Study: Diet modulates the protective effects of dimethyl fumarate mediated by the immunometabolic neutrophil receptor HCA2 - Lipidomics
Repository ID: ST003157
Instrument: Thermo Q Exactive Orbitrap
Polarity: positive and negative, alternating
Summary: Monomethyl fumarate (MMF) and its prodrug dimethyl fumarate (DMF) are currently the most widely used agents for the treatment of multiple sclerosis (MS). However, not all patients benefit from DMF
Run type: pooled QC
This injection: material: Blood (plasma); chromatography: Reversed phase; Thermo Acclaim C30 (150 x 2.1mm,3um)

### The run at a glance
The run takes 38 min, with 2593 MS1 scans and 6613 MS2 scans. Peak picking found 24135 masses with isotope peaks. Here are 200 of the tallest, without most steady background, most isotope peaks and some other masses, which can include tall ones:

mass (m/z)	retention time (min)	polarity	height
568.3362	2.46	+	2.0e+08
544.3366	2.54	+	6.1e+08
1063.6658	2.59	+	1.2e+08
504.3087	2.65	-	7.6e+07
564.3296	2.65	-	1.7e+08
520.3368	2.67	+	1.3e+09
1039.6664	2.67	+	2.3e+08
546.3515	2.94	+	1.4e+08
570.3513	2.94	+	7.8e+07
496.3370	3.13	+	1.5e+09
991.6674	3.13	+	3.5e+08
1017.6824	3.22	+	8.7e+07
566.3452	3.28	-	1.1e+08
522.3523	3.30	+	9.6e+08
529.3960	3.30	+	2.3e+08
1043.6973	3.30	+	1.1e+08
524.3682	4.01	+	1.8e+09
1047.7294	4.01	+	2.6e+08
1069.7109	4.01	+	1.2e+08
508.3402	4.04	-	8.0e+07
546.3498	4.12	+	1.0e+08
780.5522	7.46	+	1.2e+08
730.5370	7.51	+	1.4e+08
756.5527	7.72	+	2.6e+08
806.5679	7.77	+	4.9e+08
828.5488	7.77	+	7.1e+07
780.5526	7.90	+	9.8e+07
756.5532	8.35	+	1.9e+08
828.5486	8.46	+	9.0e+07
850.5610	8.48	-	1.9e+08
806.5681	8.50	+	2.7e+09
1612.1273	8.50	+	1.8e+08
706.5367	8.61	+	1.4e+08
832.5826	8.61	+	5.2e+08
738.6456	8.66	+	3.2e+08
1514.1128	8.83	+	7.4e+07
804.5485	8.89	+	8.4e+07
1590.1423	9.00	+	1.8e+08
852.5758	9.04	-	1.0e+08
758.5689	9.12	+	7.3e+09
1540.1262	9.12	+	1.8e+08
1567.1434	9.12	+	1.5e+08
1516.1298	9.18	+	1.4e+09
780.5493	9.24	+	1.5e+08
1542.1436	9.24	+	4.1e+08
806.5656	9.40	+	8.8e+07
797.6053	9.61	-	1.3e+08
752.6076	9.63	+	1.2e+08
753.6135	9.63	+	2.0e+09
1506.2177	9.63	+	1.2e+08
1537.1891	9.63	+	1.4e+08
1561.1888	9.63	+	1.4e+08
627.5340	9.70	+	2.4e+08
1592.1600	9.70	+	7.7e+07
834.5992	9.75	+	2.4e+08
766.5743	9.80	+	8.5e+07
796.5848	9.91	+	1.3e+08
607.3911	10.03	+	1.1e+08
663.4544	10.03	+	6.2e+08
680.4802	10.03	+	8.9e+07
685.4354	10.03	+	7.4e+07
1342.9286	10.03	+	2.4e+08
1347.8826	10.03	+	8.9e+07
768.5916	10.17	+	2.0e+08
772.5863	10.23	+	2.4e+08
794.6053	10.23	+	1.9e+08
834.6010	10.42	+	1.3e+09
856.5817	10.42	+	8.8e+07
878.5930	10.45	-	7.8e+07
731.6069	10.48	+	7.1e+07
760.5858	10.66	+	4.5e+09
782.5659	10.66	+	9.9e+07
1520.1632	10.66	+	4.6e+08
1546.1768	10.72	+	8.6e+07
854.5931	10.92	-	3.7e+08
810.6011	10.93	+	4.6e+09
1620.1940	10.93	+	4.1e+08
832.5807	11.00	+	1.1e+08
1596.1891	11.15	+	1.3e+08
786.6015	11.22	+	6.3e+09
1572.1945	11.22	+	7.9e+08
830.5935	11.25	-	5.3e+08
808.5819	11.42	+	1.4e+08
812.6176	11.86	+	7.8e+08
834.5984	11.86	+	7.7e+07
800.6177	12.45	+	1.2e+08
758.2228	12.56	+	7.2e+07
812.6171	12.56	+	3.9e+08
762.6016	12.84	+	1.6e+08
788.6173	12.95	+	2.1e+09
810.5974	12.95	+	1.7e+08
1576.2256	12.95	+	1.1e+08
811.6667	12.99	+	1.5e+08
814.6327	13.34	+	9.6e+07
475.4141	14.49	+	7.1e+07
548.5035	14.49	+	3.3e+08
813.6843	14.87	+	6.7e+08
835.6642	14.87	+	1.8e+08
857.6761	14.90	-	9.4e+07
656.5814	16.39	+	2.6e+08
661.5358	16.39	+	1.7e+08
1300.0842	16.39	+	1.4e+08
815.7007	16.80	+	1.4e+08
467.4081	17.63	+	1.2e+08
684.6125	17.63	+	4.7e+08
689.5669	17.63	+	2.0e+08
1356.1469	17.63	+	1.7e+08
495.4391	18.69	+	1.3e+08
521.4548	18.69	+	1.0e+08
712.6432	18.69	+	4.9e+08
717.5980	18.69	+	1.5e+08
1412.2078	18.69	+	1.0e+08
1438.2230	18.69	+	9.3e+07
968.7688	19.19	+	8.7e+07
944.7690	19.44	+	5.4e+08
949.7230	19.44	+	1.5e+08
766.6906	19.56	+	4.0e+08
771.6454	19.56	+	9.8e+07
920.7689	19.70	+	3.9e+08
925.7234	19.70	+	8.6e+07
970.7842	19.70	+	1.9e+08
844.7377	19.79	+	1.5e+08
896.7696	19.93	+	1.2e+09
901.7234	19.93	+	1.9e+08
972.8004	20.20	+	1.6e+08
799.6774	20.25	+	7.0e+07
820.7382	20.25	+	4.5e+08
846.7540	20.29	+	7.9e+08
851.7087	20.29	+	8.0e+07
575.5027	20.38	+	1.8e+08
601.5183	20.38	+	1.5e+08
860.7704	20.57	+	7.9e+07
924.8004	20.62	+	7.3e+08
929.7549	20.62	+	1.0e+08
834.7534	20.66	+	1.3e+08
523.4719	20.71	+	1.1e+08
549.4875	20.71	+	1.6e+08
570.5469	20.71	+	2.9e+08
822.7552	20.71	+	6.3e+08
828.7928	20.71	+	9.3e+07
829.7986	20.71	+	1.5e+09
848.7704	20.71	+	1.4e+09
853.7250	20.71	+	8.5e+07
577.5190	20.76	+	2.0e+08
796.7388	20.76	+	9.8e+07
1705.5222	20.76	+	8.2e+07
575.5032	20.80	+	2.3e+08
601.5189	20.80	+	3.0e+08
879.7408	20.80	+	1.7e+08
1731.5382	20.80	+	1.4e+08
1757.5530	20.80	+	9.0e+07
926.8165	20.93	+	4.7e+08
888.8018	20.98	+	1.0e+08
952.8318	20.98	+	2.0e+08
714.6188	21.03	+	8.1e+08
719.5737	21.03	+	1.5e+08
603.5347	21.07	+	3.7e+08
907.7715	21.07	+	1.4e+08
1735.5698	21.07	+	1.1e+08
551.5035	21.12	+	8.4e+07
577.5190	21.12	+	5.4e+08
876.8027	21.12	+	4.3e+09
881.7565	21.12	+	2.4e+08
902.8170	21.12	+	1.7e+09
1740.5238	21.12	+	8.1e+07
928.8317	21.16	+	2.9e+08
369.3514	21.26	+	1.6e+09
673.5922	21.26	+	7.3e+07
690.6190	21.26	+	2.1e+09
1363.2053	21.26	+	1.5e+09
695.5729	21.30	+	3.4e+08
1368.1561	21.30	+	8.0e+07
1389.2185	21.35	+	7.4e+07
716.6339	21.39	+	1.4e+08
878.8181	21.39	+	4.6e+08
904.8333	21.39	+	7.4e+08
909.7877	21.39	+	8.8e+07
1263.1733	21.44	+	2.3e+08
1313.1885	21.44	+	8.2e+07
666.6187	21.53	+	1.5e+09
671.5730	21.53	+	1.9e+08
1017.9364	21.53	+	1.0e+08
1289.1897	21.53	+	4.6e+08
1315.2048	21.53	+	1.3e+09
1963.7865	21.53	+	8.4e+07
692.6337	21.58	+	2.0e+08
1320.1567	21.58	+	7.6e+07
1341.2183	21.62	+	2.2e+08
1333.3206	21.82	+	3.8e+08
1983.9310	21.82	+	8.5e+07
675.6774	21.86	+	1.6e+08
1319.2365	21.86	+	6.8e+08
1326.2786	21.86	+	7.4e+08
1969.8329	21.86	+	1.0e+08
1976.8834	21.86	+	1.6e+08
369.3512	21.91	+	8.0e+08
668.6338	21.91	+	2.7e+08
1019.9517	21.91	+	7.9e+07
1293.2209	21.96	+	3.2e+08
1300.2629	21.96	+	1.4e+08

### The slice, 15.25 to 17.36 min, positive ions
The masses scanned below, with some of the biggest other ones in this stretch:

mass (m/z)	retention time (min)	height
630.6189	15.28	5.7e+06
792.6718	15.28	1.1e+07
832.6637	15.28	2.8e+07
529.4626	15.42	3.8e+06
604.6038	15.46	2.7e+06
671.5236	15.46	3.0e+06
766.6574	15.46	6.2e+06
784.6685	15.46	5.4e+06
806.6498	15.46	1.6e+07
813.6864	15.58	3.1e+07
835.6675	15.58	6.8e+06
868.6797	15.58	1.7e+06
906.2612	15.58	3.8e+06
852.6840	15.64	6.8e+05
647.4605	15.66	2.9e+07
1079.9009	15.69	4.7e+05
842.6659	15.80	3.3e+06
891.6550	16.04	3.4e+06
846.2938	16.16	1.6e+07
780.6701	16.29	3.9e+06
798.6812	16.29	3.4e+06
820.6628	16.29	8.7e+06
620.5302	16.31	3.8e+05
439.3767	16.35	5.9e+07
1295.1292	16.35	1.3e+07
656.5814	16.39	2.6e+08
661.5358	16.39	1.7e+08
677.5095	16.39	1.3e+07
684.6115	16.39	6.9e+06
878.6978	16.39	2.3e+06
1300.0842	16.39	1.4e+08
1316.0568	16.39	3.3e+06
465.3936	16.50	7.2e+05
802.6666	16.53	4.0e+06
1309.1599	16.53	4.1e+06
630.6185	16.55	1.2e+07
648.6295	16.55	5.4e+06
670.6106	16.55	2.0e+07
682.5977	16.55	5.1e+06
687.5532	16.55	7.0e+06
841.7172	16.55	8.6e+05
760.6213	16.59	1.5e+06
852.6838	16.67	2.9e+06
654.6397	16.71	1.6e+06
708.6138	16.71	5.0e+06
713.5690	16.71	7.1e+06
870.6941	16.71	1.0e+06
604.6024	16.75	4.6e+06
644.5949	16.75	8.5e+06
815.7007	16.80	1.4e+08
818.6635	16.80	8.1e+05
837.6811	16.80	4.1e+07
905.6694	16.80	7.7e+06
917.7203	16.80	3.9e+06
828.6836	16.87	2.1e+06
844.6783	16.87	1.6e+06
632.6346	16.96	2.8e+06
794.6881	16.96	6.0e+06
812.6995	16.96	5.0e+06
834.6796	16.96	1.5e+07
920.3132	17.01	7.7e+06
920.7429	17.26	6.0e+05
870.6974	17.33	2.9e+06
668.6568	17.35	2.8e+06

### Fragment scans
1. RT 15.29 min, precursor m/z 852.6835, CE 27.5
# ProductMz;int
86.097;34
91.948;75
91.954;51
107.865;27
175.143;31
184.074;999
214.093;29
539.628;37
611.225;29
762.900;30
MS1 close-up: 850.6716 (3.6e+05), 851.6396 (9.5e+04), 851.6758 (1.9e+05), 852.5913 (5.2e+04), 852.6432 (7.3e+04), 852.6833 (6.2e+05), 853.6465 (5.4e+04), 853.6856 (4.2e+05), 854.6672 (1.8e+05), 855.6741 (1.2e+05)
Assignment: Lipid: PC O-42:4 (C50H94NO7P, [M+H]+).
Peaks: 184.074: C5H15NO4P+

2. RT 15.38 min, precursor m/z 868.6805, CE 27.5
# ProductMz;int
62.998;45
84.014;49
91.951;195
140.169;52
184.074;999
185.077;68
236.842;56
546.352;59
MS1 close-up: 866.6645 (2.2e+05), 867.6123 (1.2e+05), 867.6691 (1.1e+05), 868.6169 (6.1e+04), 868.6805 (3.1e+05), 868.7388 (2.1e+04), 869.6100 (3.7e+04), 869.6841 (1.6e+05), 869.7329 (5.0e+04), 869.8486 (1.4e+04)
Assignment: phosphatidylcholine; PC 42:3; C50H94NO8P; [M+H]+.
Peaks: 184.074: C5H15NO4P+

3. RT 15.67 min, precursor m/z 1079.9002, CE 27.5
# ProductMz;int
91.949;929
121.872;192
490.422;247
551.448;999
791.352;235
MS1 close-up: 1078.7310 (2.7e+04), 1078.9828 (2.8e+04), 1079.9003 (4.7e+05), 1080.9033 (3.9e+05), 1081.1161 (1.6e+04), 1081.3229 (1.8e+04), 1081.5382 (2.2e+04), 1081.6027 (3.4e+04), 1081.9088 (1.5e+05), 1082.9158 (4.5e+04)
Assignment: Best ion formula, uncertain: C70H120NaO6+. Another ion of the same compound would help confirm this. Some main peaks are unassigned, so the spectrum may be mixed.

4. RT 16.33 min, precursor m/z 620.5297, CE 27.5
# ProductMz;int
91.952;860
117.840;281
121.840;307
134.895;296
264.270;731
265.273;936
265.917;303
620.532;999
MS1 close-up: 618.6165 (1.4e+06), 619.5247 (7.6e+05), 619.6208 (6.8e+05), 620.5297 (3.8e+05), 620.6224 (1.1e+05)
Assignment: Reads as inorganic or metal-containing ion.

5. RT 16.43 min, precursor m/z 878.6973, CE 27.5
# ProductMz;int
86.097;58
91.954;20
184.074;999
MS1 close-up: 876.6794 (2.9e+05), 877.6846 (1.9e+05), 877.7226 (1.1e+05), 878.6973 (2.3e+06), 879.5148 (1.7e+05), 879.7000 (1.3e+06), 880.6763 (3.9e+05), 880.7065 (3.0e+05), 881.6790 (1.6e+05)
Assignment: ether phosphatidylcholine; PC O-44:5; C52H96NO7P; [M+H]+.
Peaks: 86.097: C5H12N+; 184.074: C5H15NO4P+

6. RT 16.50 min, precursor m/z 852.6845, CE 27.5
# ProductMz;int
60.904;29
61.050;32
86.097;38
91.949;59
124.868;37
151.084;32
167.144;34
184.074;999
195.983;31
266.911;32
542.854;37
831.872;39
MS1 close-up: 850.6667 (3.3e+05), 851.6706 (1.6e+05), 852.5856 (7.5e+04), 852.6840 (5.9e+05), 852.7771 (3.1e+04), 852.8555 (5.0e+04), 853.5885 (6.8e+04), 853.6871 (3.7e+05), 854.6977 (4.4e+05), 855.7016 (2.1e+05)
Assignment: ether phosphatidylcholine; PC O-42:4; C50H94NO7P; [M+H]+.
Peaks: 184.074: C5H15NO4P+

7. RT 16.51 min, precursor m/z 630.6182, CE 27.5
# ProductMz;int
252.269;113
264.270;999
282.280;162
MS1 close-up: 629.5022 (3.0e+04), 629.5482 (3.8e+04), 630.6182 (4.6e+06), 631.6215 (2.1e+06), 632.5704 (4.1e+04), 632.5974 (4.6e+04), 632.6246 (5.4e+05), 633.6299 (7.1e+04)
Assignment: The fragments point to ceramide: Cer 18:1;O2/24:1, C42H81NO3, [M+H-H2O]+.
Peaks: 252.269: C17H34N+; 264.270: C18H34N+; 282.280: C18H36NO+

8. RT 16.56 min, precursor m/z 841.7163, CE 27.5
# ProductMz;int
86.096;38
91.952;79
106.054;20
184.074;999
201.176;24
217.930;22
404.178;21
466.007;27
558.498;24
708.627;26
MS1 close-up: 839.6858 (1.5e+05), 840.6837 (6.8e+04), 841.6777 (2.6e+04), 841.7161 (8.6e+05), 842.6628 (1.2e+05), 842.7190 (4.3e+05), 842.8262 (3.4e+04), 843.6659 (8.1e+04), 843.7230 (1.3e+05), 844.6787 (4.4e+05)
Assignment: [M+H]+ of SM 44:2;O2, C49H97N2O6P (rule-based lipid annotation).
Peaks: 184.074: C5H15NO4P+

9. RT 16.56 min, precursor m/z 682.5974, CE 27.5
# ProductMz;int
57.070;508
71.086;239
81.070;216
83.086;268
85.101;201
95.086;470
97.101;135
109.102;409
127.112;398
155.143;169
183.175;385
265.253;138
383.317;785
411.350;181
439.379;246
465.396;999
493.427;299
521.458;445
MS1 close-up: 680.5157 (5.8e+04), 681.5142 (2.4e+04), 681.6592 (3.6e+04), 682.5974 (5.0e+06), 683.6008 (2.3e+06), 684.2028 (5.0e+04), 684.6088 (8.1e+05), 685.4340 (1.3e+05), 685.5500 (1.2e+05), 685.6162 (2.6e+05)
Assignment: Lipid: TG 38:1 (C41H76O6, [M+NH4]+).
Peaks: 57.070: C4H9+; 71.086: C5H11+; 81.070: C6H9+; 83.086: C6H11+; 85.101: C6H13+; 95.086: C7H11+; 97.101: C7H13+; 109.102: C8H13+; 127.112: C8H15O+; 155.143: C10H19O+; 183.175: C12H23O+; 265.253: C18H33O+; 383.317: C23H43O4+; 411.350: C25H47O4+; 439.379: C27H51O4+; 465.396: C29H53O4+; 493.427: C31H57O4+; 521.458: C33H61O4+

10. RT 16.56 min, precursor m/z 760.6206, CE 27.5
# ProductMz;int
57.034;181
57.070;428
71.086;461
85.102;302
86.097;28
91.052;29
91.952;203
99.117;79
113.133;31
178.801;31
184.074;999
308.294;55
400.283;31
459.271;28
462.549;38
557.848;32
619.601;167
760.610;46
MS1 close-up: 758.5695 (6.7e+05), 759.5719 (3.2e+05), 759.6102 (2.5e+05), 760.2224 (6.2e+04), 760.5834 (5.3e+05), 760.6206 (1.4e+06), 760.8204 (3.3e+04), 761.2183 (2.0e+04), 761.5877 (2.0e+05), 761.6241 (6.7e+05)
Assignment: Ion formula C43H87NO7P+; adduct and structure open. Class: Glycerophospholipids.
Peaks: 57.034: C3H5O+; 57.070: C4H9+; 71.086: C5H11+; 85.102: C6H13+; 99.117: C7H15+; 184.074: C5H15NO4P+; 308.294: C20H38NO+; 619.601: C41H79O3+

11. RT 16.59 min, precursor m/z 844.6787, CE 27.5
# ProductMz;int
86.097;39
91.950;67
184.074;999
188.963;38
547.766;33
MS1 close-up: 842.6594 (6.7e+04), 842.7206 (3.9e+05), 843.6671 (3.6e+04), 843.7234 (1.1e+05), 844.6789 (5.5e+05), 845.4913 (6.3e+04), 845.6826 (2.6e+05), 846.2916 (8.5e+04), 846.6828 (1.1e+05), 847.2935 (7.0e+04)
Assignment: Lipid: PC 40:1 (C48H94NO8P, [M+H]+). Only the total of carbons and double bonds is known.
Peaks: 184.074: C5H15NO4P+

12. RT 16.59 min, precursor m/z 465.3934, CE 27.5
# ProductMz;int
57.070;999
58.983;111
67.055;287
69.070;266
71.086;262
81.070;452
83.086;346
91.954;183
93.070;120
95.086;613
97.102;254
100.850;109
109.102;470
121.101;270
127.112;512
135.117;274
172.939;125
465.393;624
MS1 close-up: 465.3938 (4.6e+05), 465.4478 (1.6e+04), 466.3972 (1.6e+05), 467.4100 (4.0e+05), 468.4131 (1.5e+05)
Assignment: Ion C29H53O4+, likely [M+H-H2O]+ of C29H54O5; structure open. Class: Glycerolipids.
Peaks: 57.070: C4H9+; 67.055: C5H7+; 69.070: C5H9+; 71.086: C5H11+; 81.070: C6H9+; 83.086: C6H11+; 93.070: C7H9+; 95.086: C7H11+; 97.102: C7H13+; 109.102: C8H13+; 121.101: C9H13+; 127.112: C8H15O+; 135.117: C10H15+; 465.393: precursor

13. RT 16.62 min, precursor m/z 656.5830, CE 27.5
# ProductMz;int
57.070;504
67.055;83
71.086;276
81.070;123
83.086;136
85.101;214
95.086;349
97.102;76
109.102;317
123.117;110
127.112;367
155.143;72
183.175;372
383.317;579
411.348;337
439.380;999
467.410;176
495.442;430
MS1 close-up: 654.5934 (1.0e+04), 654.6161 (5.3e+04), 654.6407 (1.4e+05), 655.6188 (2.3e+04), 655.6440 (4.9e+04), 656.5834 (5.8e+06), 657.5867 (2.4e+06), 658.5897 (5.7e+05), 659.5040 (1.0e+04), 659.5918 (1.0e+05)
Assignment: Level 3: TG 36:0 | C39H74O6 | [M+NH4]+.
Peaks: 57.070: C4H9+; 67.055: C5H7+; 71.086: C5H11+; 81.070: C6H9+; 83.086: C6H11+; 85.101: C6H13+; 95.086: C7H11+; 97.102: C7H13+; 109.102: C8H13+; 123.117: C9H15+; 127.112: C8H15O+; 155.143: C10H19O+; 183.175: C12H23O+; 383.317: C23H43O4+; 411.348: C25H47O4+; 439.380: C27H51O4+; 467.410: C29H55O4+; 495.442: C31H59O4+

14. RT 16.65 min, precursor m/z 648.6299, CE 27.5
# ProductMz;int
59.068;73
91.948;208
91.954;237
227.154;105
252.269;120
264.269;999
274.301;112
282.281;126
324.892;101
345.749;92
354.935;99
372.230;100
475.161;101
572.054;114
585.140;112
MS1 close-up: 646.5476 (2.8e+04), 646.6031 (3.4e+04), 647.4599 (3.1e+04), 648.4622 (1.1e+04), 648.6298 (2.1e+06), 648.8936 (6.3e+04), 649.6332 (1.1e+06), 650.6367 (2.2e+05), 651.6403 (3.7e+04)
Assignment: [M+H]+ of Cer 18:1;O2/24:1, C42H81NO3 (rule-based lipid annotation).
Peaks: 252.269: C17H34N+; 264.269: C18H34N+; 282.281: C18H36NO+

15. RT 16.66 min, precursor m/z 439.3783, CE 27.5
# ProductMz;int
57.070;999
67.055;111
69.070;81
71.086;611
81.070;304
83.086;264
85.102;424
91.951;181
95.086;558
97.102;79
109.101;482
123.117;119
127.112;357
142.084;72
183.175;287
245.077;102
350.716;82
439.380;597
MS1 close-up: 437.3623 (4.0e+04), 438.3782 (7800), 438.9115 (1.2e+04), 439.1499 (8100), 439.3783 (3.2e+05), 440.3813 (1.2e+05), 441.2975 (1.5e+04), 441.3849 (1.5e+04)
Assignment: Ion formula C27H51O4+; adduct and structure open. Class: Glycerolipids. May be an in-source fragment.
Peaks: 57.070: C4H9+; 67.055: C5H7+; 69.070: C5H9+; 71.086: C5H11+; 81.070: C6H9+; 83.086: C6H11+; 85.102: C6H13+; 95.086: C7H11+; 97.102: C7H13+; 109.101: C8H13+; 123.117: C9H15+; 127.112: C8H15O+; 183.175: C12H23O+; 439.380: precursor

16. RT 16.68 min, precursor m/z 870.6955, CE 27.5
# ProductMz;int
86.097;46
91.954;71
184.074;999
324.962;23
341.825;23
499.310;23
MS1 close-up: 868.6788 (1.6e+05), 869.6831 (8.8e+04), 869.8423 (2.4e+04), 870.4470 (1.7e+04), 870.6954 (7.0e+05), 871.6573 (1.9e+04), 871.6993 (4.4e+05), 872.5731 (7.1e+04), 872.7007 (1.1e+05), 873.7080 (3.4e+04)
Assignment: Lipid: PC 42:2 (C50H96NO8P, [M+H]+).
Peaks: 86.097: C5H12N+; 184.074: C5H15NO4P+

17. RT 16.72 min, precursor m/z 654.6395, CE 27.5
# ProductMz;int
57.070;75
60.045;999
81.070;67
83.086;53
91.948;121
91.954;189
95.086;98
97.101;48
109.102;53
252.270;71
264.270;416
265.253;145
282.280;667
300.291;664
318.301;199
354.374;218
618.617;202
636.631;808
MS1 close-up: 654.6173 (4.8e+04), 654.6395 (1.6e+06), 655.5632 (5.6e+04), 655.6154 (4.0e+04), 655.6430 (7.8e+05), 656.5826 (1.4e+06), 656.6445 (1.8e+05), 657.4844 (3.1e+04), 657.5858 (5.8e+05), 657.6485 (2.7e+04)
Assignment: Ion C41H84NO4+, likely [M+H]+ of C41H83NO4; structure open. Class: Sphingolipids.
Peaks: 57.070: C4H9+; 60.045: C2H6NO+; 81.070: C6H9+; 83.086: C6H11+; 95.086: C7H11+; 97.101: C7H13+; 109.102: C8H13+; 252.270: C17H34N+; 264.270: C18H34N+; 265.253: C18H33O+; 282.280: C18H36NO+; 300.291: C18H38NO2+; 318.301: C18H40NO3+; 354.374: C23H48NO+; 618.617: C41H80NO2+; 636.631: C41H82NO3+

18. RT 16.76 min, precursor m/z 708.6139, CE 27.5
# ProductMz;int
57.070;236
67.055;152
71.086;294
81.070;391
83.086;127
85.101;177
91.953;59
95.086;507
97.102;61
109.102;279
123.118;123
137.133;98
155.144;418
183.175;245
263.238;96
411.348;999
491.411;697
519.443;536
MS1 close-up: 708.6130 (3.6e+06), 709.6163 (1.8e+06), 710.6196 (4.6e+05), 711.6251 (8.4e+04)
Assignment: Level 3: TG 40:2 | C43H78O6 | [M+NH4]+.
Peaks: 57.070: C4H9+; 67.055: C5H7+; 71.086: C5H11+; 81.070: C6H9+; 83.086: C6H11+; 85.101: C6H13+; 95.086: C7H11+; 97.102: C7H13+; 109.102: C8H13+; 123.118: C9H15+; 137.133: C10H17+; 155.144: C10H19O+; 183.175: C12H23O+; 263.238: C18H31O+; 411.348: C25H47O4+; 491.411: C31H55O4+; 519.443: C33H59O4+

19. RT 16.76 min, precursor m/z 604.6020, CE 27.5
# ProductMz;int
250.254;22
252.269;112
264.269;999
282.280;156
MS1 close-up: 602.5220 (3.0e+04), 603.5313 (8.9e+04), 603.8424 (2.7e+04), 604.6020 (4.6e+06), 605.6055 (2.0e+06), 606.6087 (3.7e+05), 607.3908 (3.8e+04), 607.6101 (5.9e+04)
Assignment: [M+H-H2O]+ of Cer 18:1;O2/22:0, C40H79NO3 (rule-based lipid annotation).
Peaks: 252.269: C17H34N+; 264.269: C18H34N+; 282.280: C18H36NO+

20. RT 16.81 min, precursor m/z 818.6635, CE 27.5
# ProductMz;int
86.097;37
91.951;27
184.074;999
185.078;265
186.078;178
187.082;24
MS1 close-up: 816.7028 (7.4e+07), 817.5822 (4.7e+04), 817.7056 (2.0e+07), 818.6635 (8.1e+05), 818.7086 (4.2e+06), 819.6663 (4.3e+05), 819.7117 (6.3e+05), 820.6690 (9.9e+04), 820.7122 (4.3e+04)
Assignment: Ion C46H93NO8P+, likely [M+H]+ of C46H92NO8P; structure open. Class: Glycerophospholipids.
Peaks: 184.074: C5H15NO4P+

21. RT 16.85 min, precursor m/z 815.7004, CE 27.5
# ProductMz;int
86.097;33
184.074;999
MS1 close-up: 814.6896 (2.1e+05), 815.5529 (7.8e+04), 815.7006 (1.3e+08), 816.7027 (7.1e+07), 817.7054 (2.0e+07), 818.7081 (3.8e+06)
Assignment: Lipid SM 42:1;O2 (C47H95N2O6P, [M+H]+); chains and positions are not fixed.
Peaks: 184.074: C5H15NO4P+

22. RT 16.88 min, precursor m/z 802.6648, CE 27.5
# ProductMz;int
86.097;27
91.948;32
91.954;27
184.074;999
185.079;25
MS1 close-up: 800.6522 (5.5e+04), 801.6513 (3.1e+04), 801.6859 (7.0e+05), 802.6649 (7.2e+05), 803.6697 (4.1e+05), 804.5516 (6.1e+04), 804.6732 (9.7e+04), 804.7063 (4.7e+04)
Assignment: Lipid: PC O-38:1 (C46H92NO7P, [M+H]+).
Peaks: 184.074: C5H15NO4P+

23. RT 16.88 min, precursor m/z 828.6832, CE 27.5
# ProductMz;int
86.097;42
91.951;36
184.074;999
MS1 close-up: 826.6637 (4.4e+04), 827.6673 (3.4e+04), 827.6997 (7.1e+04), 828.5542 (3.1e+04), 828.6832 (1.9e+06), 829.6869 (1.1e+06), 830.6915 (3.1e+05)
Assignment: ether phosphatidylcholine; PC O-40:2; C48H94NO7P; [M+H]+.
Peaks: 86.097: C5H12N+; 184.074: C5H15NO4P+

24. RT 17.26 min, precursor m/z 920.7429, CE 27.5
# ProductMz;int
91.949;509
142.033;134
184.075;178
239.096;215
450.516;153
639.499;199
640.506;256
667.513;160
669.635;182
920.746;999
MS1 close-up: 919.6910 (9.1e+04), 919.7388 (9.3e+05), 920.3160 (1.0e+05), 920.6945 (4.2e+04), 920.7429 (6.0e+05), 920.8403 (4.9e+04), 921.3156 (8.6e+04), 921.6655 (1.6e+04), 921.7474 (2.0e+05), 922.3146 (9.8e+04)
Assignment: Reads as siloxane background ion. This scan alone may not settle the call.

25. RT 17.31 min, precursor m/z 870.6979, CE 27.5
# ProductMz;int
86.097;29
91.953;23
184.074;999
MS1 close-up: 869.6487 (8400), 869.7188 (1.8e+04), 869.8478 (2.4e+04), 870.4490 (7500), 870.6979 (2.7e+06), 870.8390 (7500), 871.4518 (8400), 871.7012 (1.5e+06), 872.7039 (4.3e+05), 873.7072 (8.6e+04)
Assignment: Lipid PC 42:2 (C50H96NO8P, [M+H]+); chains and positions are not fixed. This scan alone may not settle the call.
Peaks: 184.074: C5H15NO4P+

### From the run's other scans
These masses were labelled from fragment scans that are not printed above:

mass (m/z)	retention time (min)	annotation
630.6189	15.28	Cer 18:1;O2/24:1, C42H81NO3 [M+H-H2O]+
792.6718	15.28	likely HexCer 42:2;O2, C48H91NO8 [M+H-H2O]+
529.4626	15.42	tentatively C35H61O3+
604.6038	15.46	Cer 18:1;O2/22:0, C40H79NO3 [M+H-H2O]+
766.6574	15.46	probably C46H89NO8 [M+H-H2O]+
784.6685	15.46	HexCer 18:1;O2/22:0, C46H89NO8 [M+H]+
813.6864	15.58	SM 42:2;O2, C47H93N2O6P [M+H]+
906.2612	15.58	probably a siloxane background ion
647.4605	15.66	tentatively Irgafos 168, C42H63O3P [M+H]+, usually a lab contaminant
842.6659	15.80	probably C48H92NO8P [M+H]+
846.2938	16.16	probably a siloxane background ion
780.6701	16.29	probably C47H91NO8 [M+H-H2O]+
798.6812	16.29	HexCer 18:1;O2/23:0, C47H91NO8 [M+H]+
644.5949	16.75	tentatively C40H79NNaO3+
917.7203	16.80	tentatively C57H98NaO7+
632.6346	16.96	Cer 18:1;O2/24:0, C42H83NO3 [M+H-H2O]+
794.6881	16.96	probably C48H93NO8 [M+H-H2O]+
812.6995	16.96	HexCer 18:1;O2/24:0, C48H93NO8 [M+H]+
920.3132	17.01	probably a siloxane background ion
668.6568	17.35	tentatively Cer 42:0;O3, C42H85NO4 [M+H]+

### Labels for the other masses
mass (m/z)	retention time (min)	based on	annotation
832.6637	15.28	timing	probably [M+Na]+ of the molecule that gives 792.6718 (likely HexCer 42:2;O2)
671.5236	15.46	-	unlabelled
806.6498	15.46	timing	probably [M+Na]+ of the molecule that gives 784.6685 (HexCer 18:1;O2/22:0)
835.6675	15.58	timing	probably [M+Na]+ of the molecule that gives 813.6864 (SM 42:2;O2)
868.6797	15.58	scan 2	PC 42:3, C50H94NO8P [M+H]+
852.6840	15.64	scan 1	PC O-42:4, C50H94NO7P [M+H]+
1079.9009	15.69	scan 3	tentatively C70H120NaO6+ (the spectrum may be mixed)
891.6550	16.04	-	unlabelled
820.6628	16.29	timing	probably [M+Na]+ of the molecule that gives 798.6812 (HexCer 18:1;O2/23:0)
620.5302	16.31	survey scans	probably an isotope peak of 619.5255
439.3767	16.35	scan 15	C27H51O4+
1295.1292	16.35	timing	probably [2M+NH4]+ of the molecule that gives 656.5814 (TG 36:0)
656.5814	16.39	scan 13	TG 36:0, C39H74O6 [M+NH4]+
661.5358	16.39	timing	probably [M+Na]+ of the molecule that gives 656.5814 (TG 36:0)
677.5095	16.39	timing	probably [M+K]+ of the molecule that gives 656.5814 (TG 36:0)
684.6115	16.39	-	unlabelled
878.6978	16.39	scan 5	PC O-44:5, C52H96NO7P [M+H]+
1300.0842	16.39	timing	probably [2M+Na]+ of the molecule that gives 656.5814 (TG 36:0)
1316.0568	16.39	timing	probably [2M+K]+ of the molecule that gives 656.5814 (TG 36:0)
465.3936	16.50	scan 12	probably C29H54O5 [M+H-H2O]+
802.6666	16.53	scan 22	PC O-38:1, C46H92NO7P [M+H]+
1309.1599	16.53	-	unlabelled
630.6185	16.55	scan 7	Cer 18:1;O2/24:1, C42H81NO3 [M+H-H2O]+
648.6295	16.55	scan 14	Cer 18:1;O2/24:1, C42H81NO3 [M+H]+
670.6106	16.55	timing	probably [M+Na]+ of the molecule that gives 648.6295 (Cer 18:1;O2/24:1)
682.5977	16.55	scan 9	TG 38:1, C41H76O6 [M+NH4]+
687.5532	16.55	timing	probably [M+Na]+ of the molecule that gives 682.5977 (TG 38:1)
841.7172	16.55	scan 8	SM 44:2;O2, C49H97N2O6P [M+H]+
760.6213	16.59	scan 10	C43H87NO7P+
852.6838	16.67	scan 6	PC O-42:4, C50H94NO7P [M+H]+
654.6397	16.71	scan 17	probably C41H83NO4 [M+H]+
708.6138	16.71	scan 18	TG 40:2, C43H78O6 [M+NH4]+
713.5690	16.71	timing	probably [M+Na]+ of the molecule that gives 708.6138 (TG 40:2)
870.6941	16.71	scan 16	PC 42:2, C50H96NO8P [M+H]+
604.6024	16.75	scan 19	Cer 18:1;O2/22:0, C40H79NO3 [M+H-H2O]+
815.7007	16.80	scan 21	SM 42:1;O2, C47H95N2O6P [M+H]+
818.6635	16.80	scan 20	probably C46H92NO8P [M+H]+
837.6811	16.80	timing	probably [M+Na]+ of the molecule that gives 815.7007 (SM 42:1;O2)
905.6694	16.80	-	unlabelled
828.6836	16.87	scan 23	PC O-40:2, C48H94NO7P [M+H]+
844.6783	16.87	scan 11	PC 40:1, C48H94NO8P [M+H]+
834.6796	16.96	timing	probably [M+Na]+ of the molecule that gives 812.6995 (HexCer 18:1;O2/24:0)
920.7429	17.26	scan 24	probably a siloxane background ion
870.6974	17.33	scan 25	likely PC 42:2, C50H96NO8P [M+H]+

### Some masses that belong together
- At 15.28 min, 2 masses probably come from one molecule, likely HexCer 42:2;O2 (C48H91NO8): 792.6718 [M+H-H2O]+ and 832.6637 [M+Na]+.
- At 15.46 min, 2 masses probably come from one molecule, HexCer 18:1;O2/22:0 (C46H89NO8): 784.6685 [M+H]+ and 806.6498 [M+Na]+.
- At 15.58 min, 2 masses probably come from one molecule, SM 42:2;O2 (C47H93N2O6P): 813.6864 [M+H]+ and 835.6675 [M+Na]+.
- At 16.29 min, 2 masses probably come from one molecule, HexCer 18:1;O2/23:0 (C47H91NO8): 798.6812 [M+H]+ and 820.6628 [M+Na]+.
- At 16.39 min, 6 masses probably come from one molecule, TG 36:0 (C39H74O6): 656.5814 [M+NH4]+, 661.5358 [M+Na]+, 677.5095 [M+K]+, 1300.0842 [2M+Na]+, 1295.1292 [2M+NH4]+ and 1316.0568 [2M+K]+.
- At 16.55 min, 2 masses probably come from one molecule, Cer 18:1;O2/24:1 (C42H81NO3): 648.6295 [M+H]+ and 670.6106 [M+Na]+.
- At 16.55 min, 2 masses probably come from one molecule, TG 38:1 (C41H76O6): 682.5977 [M+NH4]+ and 687.5532 [M+Na]+.
- At 16.71 min, 2 masses probably come from one molecule, TG 40:2 (C43H78O6): 708.6138 [M+NH4]+ and 713.5690 [M+Na]+.
- At 16.80 min, 2 masses probably come from one molecule, SM 42:1;O2 (C47H95N2O6P): 815.7007 [M+H]+ and 837.6811 [M+Na]+.
- At 16.96 min, 2 masses probably come from one molecule, HexCer 18:1;O2/24:0 (C48H93NO8): 812.6995 [M+H]+ and 834.6796 [M+Na]+.